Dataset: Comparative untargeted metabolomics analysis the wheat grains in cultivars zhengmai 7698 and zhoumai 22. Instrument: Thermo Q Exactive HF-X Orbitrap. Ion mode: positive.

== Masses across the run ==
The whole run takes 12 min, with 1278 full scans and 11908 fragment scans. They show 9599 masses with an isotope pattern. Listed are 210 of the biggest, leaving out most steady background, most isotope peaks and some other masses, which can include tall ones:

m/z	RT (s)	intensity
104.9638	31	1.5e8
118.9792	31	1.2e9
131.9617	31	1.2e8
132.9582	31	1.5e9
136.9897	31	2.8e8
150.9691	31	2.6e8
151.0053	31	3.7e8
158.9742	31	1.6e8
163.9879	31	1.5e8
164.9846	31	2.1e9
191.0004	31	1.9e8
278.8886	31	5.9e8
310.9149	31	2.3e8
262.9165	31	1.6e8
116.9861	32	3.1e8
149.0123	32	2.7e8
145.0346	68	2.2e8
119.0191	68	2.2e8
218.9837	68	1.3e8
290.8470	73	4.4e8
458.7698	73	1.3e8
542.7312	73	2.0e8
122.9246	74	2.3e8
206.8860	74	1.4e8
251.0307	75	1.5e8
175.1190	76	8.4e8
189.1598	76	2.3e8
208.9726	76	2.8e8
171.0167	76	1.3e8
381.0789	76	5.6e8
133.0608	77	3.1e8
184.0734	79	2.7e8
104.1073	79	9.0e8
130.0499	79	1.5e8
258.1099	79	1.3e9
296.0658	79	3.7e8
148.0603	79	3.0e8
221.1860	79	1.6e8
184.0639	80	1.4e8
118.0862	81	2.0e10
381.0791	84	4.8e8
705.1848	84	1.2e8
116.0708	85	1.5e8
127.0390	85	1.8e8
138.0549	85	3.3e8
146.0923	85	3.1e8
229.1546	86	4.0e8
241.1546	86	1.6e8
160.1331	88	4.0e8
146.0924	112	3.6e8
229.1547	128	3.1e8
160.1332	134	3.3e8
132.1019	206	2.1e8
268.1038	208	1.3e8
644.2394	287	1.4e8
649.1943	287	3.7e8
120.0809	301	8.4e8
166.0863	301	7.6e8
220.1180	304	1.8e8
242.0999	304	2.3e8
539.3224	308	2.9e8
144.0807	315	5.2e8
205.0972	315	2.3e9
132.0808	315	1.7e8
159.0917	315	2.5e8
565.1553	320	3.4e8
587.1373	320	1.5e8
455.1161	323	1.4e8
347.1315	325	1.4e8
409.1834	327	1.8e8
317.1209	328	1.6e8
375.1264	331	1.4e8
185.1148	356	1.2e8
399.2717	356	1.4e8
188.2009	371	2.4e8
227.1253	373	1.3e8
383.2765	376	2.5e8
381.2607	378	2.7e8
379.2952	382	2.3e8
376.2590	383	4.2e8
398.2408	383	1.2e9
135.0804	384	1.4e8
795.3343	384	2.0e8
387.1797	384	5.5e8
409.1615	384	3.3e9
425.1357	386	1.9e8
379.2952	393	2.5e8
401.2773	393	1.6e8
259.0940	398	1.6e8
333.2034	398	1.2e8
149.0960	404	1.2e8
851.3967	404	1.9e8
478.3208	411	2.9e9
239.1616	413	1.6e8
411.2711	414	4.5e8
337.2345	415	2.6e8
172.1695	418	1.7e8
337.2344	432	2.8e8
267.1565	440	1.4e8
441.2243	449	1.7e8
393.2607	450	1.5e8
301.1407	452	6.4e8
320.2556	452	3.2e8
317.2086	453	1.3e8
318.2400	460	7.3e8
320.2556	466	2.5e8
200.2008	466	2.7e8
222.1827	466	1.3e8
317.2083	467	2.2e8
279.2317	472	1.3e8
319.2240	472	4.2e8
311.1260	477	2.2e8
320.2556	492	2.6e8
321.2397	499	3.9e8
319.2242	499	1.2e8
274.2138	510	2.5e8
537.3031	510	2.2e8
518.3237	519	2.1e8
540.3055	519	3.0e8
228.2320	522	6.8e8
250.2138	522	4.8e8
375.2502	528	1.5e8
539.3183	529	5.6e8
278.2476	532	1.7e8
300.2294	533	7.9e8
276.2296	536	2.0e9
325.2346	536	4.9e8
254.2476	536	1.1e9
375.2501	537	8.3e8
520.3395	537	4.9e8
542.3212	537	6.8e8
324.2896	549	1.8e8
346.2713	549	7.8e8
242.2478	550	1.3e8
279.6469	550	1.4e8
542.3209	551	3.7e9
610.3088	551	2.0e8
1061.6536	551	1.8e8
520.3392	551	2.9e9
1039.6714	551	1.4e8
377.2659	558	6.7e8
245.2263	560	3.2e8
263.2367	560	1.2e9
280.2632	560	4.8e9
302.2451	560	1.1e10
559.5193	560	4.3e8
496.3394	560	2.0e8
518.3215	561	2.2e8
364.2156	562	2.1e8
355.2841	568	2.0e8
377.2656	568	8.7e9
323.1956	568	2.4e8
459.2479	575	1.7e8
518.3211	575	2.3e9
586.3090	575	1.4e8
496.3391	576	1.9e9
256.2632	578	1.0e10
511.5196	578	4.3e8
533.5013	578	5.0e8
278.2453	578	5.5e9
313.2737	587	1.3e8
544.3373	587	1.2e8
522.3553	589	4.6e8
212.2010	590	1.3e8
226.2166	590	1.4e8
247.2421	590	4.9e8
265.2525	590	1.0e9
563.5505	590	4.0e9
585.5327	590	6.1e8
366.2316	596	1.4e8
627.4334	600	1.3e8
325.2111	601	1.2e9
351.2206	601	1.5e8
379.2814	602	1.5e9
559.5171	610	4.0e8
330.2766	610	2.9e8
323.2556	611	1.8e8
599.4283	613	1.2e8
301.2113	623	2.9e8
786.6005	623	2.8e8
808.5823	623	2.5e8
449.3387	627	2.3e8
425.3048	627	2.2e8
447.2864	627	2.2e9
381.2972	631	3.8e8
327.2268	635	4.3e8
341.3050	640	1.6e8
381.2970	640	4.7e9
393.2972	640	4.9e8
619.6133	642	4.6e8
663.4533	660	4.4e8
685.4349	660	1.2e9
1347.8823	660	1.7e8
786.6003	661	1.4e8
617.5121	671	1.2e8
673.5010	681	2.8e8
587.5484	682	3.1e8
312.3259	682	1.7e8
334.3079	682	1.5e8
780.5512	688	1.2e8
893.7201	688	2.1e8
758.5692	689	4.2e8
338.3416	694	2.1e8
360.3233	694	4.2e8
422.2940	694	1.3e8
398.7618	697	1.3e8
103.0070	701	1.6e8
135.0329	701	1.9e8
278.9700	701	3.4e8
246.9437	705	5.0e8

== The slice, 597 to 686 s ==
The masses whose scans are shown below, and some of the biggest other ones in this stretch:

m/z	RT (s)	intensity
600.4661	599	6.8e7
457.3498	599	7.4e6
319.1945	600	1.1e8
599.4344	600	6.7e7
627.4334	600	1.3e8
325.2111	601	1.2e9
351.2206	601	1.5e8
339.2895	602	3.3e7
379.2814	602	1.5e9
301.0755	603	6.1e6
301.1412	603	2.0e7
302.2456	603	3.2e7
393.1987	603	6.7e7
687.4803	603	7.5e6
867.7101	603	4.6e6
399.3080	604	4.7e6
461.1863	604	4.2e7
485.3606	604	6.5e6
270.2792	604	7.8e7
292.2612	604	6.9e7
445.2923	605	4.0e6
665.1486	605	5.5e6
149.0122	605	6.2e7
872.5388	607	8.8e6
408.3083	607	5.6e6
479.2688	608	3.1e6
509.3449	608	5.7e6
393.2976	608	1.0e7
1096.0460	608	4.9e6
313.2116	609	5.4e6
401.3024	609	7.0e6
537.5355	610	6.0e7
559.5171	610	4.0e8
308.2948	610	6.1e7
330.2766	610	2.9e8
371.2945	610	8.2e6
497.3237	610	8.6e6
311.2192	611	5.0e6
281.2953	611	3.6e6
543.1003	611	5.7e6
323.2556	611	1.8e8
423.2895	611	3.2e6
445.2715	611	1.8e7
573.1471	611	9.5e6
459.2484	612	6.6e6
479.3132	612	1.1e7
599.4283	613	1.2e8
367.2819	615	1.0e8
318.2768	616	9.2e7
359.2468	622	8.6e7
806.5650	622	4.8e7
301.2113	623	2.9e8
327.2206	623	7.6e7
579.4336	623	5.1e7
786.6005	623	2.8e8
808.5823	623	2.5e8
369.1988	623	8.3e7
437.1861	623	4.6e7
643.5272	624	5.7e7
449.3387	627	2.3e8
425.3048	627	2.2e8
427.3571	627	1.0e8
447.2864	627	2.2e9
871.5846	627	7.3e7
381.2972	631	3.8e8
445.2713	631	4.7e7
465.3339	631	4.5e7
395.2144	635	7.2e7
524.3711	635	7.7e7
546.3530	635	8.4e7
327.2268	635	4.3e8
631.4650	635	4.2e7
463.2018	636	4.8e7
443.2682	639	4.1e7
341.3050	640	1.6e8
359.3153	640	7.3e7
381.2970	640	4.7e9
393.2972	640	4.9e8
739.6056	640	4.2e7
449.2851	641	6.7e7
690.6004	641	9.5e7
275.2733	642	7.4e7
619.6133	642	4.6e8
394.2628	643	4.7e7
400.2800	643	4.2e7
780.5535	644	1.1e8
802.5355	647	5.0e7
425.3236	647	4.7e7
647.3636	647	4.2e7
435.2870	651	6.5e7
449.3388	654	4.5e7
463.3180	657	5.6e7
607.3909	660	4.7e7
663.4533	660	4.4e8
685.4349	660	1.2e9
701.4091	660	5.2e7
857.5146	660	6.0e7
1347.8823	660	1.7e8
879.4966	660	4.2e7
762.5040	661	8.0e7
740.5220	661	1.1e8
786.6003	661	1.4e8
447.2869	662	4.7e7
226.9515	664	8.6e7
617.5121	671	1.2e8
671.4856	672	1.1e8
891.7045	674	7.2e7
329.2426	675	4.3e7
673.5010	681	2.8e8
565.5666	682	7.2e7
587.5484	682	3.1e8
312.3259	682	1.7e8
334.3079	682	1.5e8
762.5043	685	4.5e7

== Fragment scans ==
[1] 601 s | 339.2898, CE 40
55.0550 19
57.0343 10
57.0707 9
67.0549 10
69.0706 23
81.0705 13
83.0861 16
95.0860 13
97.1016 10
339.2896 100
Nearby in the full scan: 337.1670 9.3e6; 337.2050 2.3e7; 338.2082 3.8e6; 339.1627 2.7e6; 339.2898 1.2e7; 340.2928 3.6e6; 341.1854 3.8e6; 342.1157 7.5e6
The ion is C21H39O3+. May be an in-source fragment. (p = 1.00).
Annotated peaks:
55.0550 C4H7+
57.0343 C3H5O+
57.0707 C4H9+
67.0549 C5H7+
69.0706 C5H9+
81.0705 C6H9+
83.0861 C6H11+
95.0860 C7H11+
97.1016 C7H13+
339.2896 precursor

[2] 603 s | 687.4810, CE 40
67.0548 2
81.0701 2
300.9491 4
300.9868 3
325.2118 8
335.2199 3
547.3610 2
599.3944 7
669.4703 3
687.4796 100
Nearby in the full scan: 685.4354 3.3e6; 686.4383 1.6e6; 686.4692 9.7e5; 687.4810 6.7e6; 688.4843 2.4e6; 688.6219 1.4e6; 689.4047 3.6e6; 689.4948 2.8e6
Tentative composition C39H68NaO8+.

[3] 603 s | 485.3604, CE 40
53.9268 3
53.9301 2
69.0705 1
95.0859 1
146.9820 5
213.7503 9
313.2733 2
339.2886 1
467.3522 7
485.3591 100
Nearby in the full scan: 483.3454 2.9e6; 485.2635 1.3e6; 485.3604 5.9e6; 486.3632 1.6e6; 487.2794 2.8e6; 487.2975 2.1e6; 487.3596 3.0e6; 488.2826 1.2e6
Neutral losses: H2O to 467.3522. Fragments with one fitting formula: 95.0859 C7H11+, 69.0705 C5H9+.

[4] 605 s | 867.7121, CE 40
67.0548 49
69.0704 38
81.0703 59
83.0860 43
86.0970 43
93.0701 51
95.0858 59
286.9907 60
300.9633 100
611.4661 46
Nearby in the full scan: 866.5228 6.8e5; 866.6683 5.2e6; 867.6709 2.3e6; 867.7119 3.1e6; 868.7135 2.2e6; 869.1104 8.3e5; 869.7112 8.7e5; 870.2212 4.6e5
Fragments with one fitting formula: 95.0858 C7H11+, 93.0701 C7H9+, 86.0970 C5H12N+, 83.0860 C6H11+, 81.0703 C6H9+, 69.0704 C5H9+, 67.0548 C5H7+.

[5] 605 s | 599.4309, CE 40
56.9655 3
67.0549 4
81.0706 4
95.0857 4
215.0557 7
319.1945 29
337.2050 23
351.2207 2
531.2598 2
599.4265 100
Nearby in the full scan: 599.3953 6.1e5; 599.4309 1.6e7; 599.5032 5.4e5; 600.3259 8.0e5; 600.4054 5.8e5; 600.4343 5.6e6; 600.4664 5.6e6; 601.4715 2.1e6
Tentative composition C35H60NaO6+. A better scan would help confirm this.

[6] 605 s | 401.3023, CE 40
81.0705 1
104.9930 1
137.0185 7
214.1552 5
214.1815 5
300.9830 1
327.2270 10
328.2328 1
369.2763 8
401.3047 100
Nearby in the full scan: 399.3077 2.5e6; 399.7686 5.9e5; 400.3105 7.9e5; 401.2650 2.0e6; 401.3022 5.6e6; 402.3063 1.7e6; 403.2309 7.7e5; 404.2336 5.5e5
Neutral losses: CH4O to 369.2763. Fragments with one fitting formula: 81.0705 C6H9+.

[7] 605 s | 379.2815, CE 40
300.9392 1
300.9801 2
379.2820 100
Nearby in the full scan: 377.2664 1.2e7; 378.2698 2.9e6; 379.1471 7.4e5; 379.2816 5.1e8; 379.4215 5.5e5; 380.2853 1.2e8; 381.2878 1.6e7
Tentative composition C21H40NaO4+. Another ion of the same compound would help confirm this.

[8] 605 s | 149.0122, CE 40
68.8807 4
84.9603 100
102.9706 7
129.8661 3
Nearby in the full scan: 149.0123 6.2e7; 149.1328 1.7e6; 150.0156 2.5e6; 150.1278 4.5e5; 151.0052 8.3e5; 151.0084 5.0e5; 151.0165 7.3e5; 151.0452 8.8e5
Reads as inorganic or metal-containing ion. (p = 0.65)

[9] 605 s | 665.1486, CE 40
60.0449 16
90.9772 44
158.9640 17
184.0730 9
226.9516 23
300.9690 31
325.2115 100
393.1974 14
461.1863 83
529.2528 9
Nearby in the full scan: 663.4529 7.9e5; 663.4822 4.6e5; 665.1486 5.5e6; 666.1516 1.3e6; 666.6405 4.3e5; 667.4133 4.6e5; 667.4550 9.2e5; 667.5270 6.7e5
Fragments with one fitting formula: 60.0449 C2H6NO+.

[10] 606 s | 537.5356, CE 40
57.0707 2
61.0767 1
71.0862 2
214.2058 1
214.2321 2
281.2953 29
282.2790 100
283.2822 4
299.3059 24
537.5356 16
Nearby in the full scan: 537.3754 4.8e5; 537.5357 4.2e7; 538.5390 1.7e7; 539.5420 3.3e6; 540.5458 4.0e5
[M+H]+ of C34H68N2O2; a weak lead is N-[2-(hexadecanoylamino)ethyl]hexadecanamide, CCCCCCCCCCCCCCCC(=O)NCCNC(=O)CCCCCCCCCCCCCCC or something close to it. (p = 0.68).
Annotated peaks:
281.2953 C18H37N2+
282.2790 C18H36NO+
299.3059 C18H39N2O+
537.5356 precursor

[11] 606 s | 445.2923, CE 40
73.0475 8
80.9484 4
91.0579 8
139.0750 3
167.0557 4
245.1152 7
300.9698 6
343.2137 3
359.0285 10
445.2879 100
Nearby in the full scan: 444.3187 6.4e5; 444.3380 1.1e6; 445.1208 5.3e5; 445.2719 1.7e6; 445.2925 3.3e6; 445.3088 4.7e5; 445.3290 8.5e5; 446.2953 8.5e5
Reads as siloxane background ion. (p = 0.95) The spectrum may be mixed.

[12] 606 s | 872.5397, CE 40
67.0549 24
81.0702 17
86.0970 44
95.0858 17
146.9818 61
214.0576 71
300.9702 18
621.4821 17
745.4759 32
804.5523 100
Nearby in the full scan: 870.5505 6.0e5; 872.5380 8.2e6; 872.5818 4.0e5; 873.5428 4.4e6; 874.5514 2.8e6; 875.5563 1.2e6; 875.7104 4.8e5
Fragments with one fitting formula: 95.0858 C7H11+, 86.0970 C5H12N+, 81.0702 C6H9+, 67.0549 C5H7+. Commonly read as 86.0970 (leucine or isoleucine immonium), though other structures fit.

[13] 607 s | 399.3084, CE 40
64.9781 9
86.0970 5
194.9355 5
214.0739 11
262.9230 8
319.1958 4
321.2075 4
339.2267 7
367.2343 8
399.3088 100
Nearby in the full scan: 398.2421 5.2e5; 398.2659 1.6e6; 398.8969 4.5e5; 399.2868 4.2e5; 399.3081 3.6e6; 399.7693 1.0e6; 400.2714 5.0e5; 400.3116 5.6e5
Fragments with one fitting formula: 86.0970 C5H12N+. Commonly read as 86.0970 (leucine or isoleucine immonium), though other structures fit.

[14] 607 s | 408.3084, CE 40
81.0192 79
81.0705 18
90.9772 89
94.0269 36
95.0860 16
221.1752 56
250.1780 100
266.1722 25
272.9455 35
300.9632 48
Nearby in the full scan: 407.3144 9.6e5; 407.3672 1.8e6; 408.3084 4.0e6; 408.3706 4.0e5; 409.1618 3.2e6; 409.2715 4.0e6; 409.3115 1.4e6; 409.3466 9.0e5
Fragments with one fitting formula: 95.0860 C7H11+, 81.0705 C6H9+.

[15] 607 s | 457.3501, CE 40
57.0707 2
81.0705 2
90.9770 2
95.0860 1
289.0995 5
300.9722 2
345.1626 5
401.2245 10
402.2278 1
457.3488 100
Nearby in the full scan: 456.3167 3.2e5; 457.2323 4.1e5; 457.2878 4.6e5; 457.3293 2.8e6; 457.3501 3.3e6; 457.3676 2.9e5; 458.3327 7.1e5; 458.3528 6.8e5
Fragments with one fitting formula: 95.0860 C7H11+, 81.0705 C6H9+. The spectrum may be mixed.

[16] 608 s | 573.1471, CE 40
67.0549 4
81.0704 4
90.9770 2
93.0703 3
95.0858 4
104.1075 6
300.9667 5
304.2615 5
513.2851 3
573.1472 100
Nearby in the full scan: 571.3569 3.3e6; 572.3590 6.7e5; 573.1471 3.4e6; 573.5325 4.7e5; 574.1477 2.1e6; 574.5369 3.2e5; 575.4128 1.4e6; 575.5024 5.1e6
Fragments with one fitting formula: 104.1075 C5H14NO+, 95.0858 C7H11+, 93.0703 C7H9+, 81.0704 C6H9+, 67.0549 C5H7+. Commonly read as 104.1075 (choline), though other structures fit.

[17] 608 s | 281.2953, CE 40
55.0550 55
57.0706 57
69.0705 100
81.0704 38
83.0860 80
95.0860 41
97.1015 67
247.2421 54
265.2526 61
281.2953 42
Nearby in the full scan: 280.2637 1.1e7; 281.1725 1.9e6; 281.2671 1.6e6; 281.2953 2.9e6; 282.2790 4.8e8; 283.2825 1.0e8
Comes out with scan 10, which has this ion among its fragments, so it may be a piece formed before the scan. Going by this scan only: Fragments with one fitting formula: 97.1015 C7H13+, 95.0860 C7H11+, 83.0860 C6H11+, 81.0704 C6H9+, 69.0705 C5H9+, 57.0706 C4H9+, 55.0550 C4H7+. The spectrum may be mixed.

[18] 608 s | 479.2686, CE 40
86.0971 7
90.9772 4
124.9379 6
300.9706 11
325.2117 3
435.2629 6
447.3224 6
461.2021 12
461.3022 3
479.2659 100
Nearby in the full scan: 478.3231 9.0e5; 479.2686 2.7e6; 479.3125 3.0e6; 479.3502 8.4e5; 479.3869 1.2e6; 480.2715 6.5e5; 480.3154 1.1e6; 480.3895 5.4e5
Fragments with one fitting formula: 86.0971 C5H12N+. The spectrum may be mixed.

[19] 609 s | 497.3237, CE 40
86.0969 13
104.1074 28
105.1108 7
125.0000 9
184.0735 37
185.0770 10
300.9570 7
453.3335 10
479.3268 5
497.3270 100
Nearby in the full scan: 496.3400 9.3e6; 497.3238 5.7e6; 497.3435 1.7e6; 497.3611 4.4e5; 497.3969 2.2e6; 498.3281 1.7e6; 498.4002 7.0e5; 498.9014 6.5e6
Fragments with one fitting formula: 104.1074 C5H14NO+, 86.0969 C5H12N+. Commonly read as 104.1074 (choline), though other structures fit.

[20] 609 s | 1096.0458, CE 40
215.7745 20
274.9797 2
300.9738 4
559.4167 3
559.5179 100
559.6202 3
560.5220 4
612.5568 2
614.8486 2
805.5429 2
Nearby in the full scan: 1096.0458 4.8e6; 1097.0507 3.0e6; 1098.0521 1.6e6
Comes out with scan 10, and the two masses fit one molecule, C34H68N2O2, as [M+H]+ there and [2M+Na]+ here. So this ion is probably C68H136N4NaO4+.

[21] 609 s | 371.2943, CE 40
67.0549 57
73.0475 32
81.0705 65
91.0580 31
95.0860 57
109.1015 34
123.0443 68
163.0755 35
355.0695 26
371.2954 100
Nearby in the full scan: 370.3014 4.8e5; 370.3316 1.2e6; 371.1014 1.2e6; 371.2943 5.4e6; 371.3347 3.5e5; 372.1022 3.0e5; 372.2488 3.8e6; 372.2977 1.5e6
Ion C25H39O2+, likely [M+H]+ of C25H38O2; structure open. (p = 0.78).
Annotated peaks:
67.0549 C5H7+
81.0705 C6H9+
95.0860 C7H11+
109.1015 C8H13+
123.0443 C7H7O2+
163.0755 C10H11O2+
371.2954 precursor

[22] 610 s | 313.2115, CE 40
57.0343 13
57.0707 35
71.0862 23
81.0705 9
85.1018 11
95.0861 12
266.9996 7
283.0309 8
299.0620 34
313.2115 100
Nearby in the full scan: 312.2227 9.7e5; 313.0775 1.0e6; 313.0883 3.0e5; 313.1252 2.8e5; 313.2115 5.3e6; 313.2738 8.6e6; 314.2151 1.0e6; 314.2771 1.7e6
Fragments with one fitting formula: 95.0861 C7H11+, 85.1018 C6H13+, 81.0705 C6H9+, 71.0862 C5H11+. The spectrum may be mixed.

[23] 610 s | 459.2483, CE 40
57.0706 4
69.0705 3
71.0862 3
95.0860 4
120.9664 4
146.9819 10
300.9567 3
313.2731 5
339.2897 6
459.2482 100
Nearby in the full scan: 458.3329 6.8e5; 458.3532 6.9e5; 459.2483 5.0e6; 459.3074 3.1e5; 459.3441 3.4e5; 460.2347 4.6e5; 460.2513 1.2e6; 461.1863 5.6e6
Likely the lipid LPA 18:1 (C21H41O7P, [M+Na]+). (p = 0.80).
Annotated peaks:
57.0706 C4H9+
69.0705 C5H9+
71.0862 C5H11+
95.0860 C7H11+
146.9819 C2H5NaO4P+
459.2482 precursor

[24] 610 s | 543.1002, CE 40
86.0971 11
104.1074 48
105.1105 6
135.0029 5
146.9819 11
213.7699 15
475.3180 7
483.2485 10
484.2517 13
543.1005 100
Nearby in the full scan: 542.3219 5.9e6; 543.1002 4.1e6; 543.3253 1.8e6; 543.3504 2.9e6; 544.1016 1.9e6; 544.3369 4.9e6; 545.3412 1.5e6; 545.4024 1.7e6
Fragments with one fitting formula: 104.1074 C5H14NO+, 86.0971 C5H12N+. Commonly read as 104.1074 (choline), 86.0971 (leucine or isoleucine immonium), though other structures fit. The spectrum may be mixed.

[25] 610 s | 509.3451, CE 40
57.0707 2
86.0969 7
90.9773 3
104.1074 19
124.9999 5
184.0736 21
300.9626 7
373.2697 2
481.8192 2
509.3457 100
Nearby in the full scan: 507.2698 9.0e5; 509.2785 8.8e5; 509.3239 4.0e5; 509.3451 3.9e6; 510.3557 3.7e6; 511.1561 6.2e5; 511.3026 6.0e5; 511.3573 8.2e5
Fragments with one fitting formula: 104.1074 C5H14NO+, 86.0969 C5H12N+. Commonly read as 104.1074 (choline), though other structures fit.

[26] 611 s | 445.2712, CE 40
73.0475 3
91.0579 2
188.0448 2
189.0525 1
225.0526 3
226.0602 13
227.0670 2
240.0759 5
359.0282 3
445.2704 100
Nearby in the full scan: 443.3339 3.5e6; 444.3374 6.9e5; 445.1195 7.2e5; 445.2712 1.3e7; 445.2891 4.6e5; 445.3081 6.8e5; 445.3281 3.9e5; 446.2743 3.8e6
Ion C28H38NaO3+, likely [M+Na]+ of C28H38O3; structure open. (p = 0.93).
Annotated peaks:
188.0448 C9H9NaO3+•
189.0525 C9H10NaO3+
225.0526 C12H10NaO3+
226.0602 C12H11NaO3+•
240.0759 C13H13NaO3+•
445.2704 precursor

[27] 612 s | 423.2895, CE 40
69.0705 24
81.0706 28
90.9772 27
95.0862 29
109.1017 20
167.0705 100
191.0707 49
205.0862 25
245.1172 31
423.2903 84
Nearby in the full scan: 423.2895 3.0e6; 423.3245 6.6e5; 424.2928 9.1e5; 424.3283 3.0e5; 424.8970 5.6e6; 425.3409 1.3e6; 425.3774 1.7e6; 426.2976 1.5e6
Appears at about the same time as scan 26, and together they fit one molecule, C28H38O3, as [M+Na]+ there and [M+H]+ here. That would make the ion C28H39O3+.
Annotated peaks:
69.0705 C5H9+
81.0706 C6H9+
95.0862 C7H11+
109.1017 C8H13+
167.0705 C9H11O3+
191.0707 C11H11O3+
205.0862 C12H13O3+
245.1172 C15H17O3+
423.2903 precursor

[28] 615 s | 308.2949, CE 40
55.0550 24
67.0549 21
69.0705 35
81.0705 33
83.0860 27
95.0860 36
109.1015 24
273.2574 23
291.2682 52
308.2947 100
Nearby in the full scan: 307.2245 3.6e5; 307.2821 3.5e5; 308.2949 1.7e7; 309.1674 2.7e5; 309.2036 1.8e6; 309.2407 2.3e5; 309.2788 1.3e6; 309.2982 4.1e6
Ion C20H38NO+, likely [M+H]+ of C20H37NO; structure open. (p = 0.86).
Annotated peaks:
55.0550 C4H7+
67.0549 C5H7+
69.0705 C5H9+
81.0705 C6H9+
83.0860 C6H11+
95.0860 C7H11+
109.1015 C8H13+
291.2682 C20H35O+ (NH3 lost)
308.2947 precursor

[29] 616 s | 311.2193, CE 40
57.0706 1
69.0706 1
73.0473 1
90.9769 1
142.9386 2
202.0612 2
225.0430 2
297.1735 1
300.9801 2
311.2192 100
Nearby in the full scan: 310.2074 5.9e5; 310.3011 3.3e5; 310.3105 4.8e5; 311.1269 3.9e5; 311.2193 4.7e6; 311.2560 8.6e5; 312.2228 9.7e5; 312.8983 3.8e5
Tentative composition C16H32NaO4+. A better scan would help confirm this.

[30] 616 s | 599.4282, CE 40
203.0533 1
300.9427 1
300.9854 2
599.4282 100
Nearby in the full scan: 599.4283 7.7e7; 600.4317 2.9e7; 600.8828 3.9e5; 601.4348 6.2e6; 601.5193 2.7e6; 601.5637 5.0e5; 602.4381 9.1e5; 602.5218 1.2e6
The ion is C35H60NaO6+.

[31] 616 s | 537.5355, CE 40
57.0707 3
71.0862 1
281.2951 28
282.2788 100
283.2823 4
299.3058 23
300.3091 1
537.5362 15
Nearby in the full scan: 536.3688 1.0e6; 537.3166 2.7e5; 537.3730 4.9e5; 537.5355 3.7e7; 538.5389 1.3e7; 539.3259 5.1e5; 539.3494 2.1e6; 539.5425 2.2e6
The ion is C34H69N2O2+.

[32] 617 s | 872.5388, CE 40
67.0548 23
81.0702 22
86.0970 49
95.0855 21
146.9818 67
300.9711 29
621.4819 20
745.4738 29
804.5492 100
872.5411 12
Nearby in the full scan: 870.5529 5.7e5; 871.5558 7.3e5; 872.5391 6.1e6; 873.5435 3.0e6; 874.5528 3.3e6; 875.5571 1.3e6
Fragments with one fitting formula: 95.0855 C7H11+, 86.0970 C5H12N+, 81.0702 C6H9+, 67.0548 C5H7+. Commonly read as 86.0970 (leucine or isoleucine immonium), though other structures fit.

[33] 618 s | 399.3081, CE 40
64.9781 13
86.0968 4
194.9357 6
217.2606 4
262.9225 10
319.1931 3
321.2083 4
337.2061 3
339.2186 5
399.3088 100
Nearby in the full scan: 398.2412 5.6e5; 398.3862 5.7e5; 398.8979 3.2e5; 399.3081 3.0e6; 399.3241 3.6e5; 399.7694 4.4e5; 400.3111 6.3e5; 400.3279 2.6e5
Fragments with one fitting formula: 86.0968 C5H12N+. Commonly read as 86.0968 (leucine or isoleucine immonium), though other structures fit.

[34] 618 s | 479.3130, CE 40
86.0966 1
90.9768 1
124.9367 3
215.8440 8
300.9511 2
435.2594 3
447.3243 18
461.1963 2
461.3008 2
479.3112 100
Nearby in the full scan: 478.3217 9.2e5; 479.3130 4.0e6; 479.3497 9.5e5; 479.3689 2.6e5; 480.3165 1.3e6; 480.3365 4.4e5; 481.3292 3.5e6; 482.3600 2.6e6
Fragments with one fitting formula: 86.0966 C5H12N+.

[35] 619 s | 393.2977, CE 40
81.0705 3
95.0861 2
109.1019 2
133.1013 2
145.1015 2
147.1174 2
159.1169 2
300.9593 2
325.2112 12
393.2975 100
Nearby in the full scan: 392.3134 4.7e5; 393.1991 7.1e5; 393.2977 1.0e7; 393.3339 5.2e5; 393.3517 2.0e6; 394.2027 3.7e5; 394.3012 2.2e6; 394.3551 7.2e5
Ion C22H42NaO4+, likely [M+Na]+ of C22H42O4; structure open. (p = 0.89). Likely class: Fatty Acyls. A better scan would help confirm this.
Structure candidates for C22H42O4 [M+Na]+, most likely first:
Dioctyl adipate, CCCCCCCCOC(=O)CCCCC(=O)OCCCCCCCC: 0.18
Di(2-ethylhexyl) adipate, CCCCC(CC)COC(=O)CCCCC(=O)OCC(CC)CCCC: 0.05
bis(6-methylheptyl) hexanedioate, CC(C)CCCCCOC(=O)CCCCC(=O)OCCCCCC(C)C: 0.03
none of these: 0.74
Annotated peaks:
81.0705 C6H9+
95.0861 C7H11+
109.1019 C8H13+
133.1013 C10H13+
145.1015 C11H13+
147.1174 C11H15+
159.1169 C12H15+
393.2975 precursor

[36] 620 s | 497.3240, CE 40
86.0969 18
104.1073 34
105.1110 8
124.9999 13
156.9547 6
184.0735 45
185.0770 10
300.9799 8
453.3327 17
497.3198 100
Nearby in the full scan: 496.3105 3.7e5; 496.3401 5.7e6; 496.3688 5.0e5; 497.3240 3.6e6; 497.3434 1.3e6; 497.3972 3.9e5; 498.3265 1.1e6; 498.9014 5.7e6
Fragments with one fitting formula: 104.1073 C5H14NO+, 86.0969 C5H12N+. Commonly read as 104.1073 (choline), though other structures fit.

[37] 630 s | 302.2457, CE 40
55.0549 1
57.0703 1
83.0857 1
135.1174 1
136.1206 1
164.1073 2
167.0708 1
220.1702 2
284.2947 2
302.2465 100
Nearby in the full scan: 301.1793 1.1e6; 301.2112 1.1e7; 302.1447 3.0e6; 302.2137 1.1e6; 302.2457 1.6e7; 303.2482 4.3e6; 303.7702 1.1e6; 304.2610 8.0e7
The ion is C18H33NNaO+. Another ion of the same compound would help confirm this.

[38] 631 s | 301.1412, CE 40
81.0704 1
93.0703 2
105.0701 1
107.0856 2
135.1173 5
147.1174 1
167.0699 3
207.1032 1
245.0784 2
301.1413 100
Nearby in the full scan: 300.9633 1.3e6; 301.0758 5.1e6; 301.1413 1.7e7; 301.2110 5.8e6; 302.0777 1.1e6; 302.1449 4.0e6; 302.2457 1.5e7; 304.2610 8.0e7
Ion C16H22NaO4+, likely [M+Na]+ of C16H22O4; structure open. (p = 0.82).
Structure candidates for C16H22O4 [M+Na]+, most likely first:
Diisobutyl phthalate, CC(C)COC(=O)c1ccccc1C(=O)OCC(C)C: 0.06
Dibutyl terephthalate, CCCCOC(=O)c1ccc(C(=O)OCCCC)cc1: 0.04
CCC(C)C(O)=C1C(=O)C(CC=C(C)C)C(=O)C=C1O: 0.03
none of these: 0.87
Annotated peaks:
81.0704 C6H9+
93.0703 C7H9+
105.0701 C8H9+
107.0856 C8H11+
135.1173 C10H15+
147.1174 C11H15+
167.0699 C9H11O3+
207.1032 C12H15O3+ (C4H7NaO lost)
245.0784 C12H14NaO4+ (C4H8 lost)
301.1413 precursor

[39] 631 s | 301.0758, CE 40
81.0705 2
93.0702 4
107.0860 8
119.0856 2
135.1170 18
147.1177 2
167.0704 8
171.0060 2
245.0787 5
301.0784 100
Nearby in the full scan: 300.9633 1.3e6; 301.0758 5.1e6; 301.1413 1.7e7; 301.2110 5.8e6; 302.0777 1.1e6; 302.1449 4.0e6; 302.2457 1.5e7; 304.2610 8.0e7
Fragments with one fitting formula: 147.1177 C11H15+, 135.1170 C10H15+, 119.0856 C9H11+, 107.0860 C8H11+, 93.0702 C7H9+, 81.0705 C6H9+. The spectrum may be mixed.

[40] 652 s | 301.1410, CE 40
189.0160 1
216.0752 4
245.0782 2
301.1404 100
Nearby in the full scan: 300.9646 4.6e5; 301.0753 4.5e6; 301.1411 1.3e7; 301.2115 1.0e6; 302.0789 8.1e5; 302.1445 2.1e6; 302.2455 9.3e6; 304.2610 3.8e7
The ion is C16H22NaO4+.

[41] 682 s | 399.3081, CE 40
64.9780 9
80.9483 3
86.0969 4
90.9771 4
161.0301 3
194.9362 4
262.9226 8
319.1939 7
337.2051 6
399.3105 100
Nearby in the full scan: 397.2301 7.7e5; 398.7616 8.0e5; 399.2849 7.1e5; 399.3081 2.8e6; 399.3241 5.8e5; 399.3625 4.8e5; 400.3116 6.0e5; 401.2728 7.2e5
Fragments with one fitting formula: 86.0969 C5H12N+. Commonly read as 86.0969 (leucine or isoleucine immonium), though other structures fit.

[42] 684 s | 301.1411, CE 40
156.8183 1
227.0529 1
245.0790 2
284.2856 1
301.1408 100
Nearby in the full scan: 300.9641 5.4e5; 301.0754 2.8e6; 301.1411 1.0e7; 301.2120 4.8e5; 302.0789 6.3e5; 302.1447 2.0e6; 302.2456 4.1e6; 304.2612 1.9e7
The ion is C16H22NaO4+. (p = 0.92).
Structure candidates for C16H22O4 [M+Na]+, most likely first:
Dibutyl phthalate, CCCCOC(=O)c1ccccc1C(=O)OCCCC: 0.36
none of these: 0.64
Annotated peaks:
245.0790 C12H14NaO4+ (C4H8 lost)
301.1408 precursor

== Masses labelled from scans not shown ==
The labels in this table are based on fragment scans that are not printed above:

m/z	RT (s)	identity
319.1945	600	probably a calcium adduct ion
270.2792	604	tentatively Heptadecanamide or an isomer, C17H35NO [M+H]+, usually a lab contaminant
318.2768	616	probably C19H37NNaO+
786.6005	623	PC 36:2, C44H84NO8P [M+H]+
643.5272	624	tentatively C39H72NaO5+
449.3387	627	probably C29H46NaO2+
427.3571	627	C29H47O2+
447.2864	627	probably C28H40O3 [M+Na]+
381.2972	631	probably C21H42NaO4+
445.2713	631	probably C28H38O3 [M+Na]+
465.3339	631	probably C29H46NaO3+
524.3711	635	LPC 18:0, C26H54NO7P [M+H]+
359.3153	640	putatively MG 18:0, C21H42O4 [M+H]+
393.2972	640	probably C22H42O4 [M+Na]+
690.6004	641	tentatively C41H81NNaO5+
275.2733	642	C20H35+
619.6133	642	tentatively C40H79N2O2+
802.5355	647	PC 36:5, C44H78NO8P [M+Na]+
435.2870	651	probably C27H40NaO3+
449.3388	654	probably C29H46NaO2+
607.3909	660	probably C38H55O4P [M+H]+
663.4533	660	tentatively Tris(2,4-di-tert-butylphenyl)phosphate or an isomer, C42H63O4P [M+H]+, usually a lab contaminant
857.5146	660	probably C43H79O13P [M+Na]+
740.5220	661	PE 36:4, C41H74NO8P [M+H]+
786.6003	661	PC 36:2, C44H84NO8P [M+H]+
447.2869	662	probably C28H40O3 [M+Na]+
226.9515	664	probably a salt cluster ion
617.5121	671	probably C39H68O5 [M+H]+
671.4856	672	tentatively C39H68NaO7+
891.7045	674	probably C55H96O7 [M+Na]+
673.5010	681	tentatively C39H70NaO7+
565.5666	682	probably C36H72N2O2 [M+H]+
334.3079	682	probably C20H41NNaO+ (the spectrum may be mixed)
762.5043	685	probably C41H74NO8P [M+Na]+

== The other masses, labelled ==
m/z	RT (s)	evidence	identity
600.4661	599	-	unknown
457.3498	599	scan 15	unknown
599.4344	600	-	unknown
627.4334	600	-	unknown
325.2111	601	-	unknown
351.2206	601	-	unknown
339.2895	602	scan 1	C21H39O3+
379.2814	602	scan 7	tentatively C21H40NaO4+
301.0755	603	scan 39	unknown
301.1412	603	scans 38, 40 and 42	probably C16H22O4 [M+Na]+
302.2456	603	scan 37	probably C18H33NNaO+
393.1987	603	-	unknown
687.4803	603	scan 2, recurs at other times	tentatively C39H68NaO8+ (perhaps background, or a peak's tail)
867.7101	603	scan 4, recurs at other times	unknown (perhaps background, or a peak's tail)
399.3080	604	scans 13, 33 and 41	unknown
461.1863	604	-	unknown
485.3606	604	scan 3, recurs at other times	unknown (perhaps background, or a peak's tail)
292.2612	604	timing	probably [M+Na]+ of the molecule that gives 270.2792 (tentatively Heptadecanamide or an isomer), usually a lab contaminant
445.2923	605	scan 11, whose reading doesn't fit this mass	unknown
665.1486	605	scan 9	unknown
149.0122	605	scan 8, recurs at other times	probably an inorganic or metal-containing ion (perhaps background, or a peak's tail)
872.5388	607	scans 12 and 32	unknown
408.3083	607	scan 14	unknown
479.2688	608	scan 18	unknown
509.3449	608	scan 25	unknown
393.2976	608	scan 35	probably C22H42O4 [M+Na]+
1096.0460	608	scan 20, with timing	probably [2M+Na]+ of the molecule that gives 537.5355 (tentatively N-[2-(hexadecanoylamino)ethyl]hexadecanamide or an isomer), usually a lab contaminant
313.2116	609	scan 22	unknown
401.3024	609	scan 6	unknown
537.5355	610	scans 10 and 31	tentatively N-[2-(hexadecanoylamino)ethyl]hexadecanamide or an isomer, C34H68N2O2 [M+H]+, usually a lab contaminant
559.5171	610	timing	probably [M+Na]+ of the molecule that gives 537.5355 (tentatively N-[2-(hexadecanoylamino)ethyl]hexadecanamide or an isomer), usually a lab contaminant
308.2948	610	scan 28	probably C20H37NO [M+H]+
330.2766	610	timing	probably [M+Na]+ of the molecule that gives 308.2948 (C20H37NO)
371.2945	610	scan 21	probably C25H38O2 [M+H]+
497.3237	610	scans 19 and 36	unknown
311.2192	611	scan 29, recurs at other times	tentatively C16H32NaO4+ (perhaps background, or a peak's tail)
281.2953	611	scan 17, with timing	probably an in-source fragment of the molecule that gives 537.5355 (tentatively N-[2-(hexadecanoylamino)ethyl]hexadecanamide or an isomer), usually a lab contaminant
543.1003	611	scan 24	unknown
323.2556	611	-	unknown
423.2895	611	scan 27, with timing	probably [M+H]+ of the molecule that gives 445.2715 (C28H38O3)
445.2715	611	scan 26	probably C28H38O3 [M+Na]+
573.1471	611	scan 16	unknown
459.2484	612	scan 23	likely LPA 18:1, C21H41O7P [M+Na]+
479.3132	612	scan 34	unknown
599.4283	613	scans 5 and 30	tentatively C35H60NaO6+
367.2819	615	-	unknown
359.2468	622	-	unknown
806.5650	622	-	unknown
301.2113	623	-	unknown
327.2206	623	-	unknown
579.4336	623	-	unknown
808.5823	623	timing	probably [M+Na]+ of the molecule that gives 786.6005 (PC 36:2)
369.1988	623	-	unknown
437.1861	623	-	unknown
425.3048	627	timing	probably [M+H]+ of the molecule that gives 447.2864 (C28H40O3)
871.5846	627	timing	probably [2M+Na]+ of the molecule that gives 447.2864 (C28H40O3)
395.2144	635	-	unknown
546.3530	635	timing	probably [M+Na]+ of the molecule that gives 524.3711 (LPC 18:0)
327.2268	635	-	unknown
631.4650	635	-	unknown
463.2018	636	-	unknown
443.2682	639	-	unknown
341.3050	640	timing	probably [M+H-H2O]+ of the molecule that gives 359.3153 (putatively MG 18:0)
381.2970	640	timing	probably [M+Na]+ of the molecule that gives 359.3153 (putatively MG 18:0)
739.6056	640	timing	probably [2M+Na]+ of the molecule that gives 359.3153 (putatively MG 18:0)
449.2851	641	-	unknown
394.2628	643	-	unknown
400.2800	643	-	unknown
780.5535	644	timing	probably [M+H]+ of the molecule that gives 802.5355 (PC 36:5)
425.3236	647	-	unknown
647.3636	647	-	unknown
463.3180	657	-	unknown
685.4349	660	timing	probably [M+Na]+ of the molecule that gives 663.4533 (tentatively Tris(2,4-di-tert-butylphenyl)phosphate or an isomer), usually a lab contaminant
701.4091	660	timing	probably [M+K]+ of the molecule that gives 663.4533 (tentatively Tris(2,4-di-tert-butylphenyl)phosphate or an isomer), usually a lab contaminant
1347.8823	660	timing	probably [2M+Na]+ of the molecule that gives 663.4533 (tentatively Tris(2,4-di-tert-butylphenyl)phosphate or an isomer), usually a lab contaminant
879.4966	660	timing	probably [M+2Na-H]+ of the molecule that gives 857.5146 (C43H79O13P)
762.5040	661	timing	probably [M+Na]+ of the molecule that gives 740.5220 (PE 36:4)
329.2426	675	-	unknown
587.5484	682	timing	probably [M+Na]+ of the molecule that gives 565.5666 (C36H72N2O2)
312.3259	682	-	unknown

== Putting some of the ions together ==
- At 604 s, 2 masses probably come from one molecule, tentatively Heptadecanamide or an isomer (C17H35NO), usually a lab contaminant: 270.2792 [M+H]+ and 292.2612 [M+Na]+.
- At 610 s, 4 masses probably come from one molecule, tentatively N-[2-(hexadecanoylamino)ethyl]hexadecanamide or an isomer (C34H68N2O2), usually a lab contaminant: 537.5355 [M+H]+, 559.5171 [M+Na]+, 1096.0460 [2M+Na]+ and 281.2953 fragment.
- At 610 s, 2 masses probably come from one molecule, C20H37NO: 308.2948 [M+H]+ and 330.2766 [M+Na]+.
- At 611 s, 2 masses probably come from one molecule, C28H38O3: 445.2715 [M+Na]+ and 423.2895 [M+H]+.
- At 623 s, 2 masses probably come from one molecule, PC 36:2 (C44H84NO8P): 786.6005 [M+H]+ and 808.5823 [M+Na]+.
- At 627 s, 3 masses probably come from one molecule, C28H40O3: 447.2864 [M+Na]+, 425.3048 [M+H]+ and 871.5846 [2M+Na]+.
- At 635 s, 2 masses probably come from one molecule, LPC 18:0 (C26H54NO7P): 524.3711 [M+H]+ and 546.3530 [M+Na]+.
- At 640 s, 4 masses probably come from one molecule, putatively MG 18:0 (C21H42O4): 359.3153 [M+H]+, 381.2970 [M+Na]+, 341.3050 [M+H-H2O]+ and 739.6056 [2M+Na]+.
- At 647 s, 2 masses probably come from one molecule, PC 36:5 (C44H78NO8P): 802.5355 [M+Na]+ and 780.5535 [M+H]+.
- At 660 s, 4 masses probably come from one molecule, tentatively Tris(2,4-di-tert-butylphenyl)phosphate or an isomer (C42H63O4P), usually a lab contaminant: 663.4533 [M+H]+, 685.4349 [M+Na]+, 701.4091 [M+K]+ and 1347.8823 [2M+Na]+.
- At 660 s, 2 masses probably come from one molecule, C43H79O13P: 857.5146 [M+Na]+ and 879.4966 [M+2Na-H]+.
- At 661 s, 2 masses probably come from one molecule, PE 36:4 (C41H74NO8P): 740.5220 [M+H]+ and 762.5040 [M+Na]+.
- At 682 s, 2 masses probably come from one molecule, C36H72N2O2: 565.5666 [M+H]+ and 587.5484 [M+Na]+.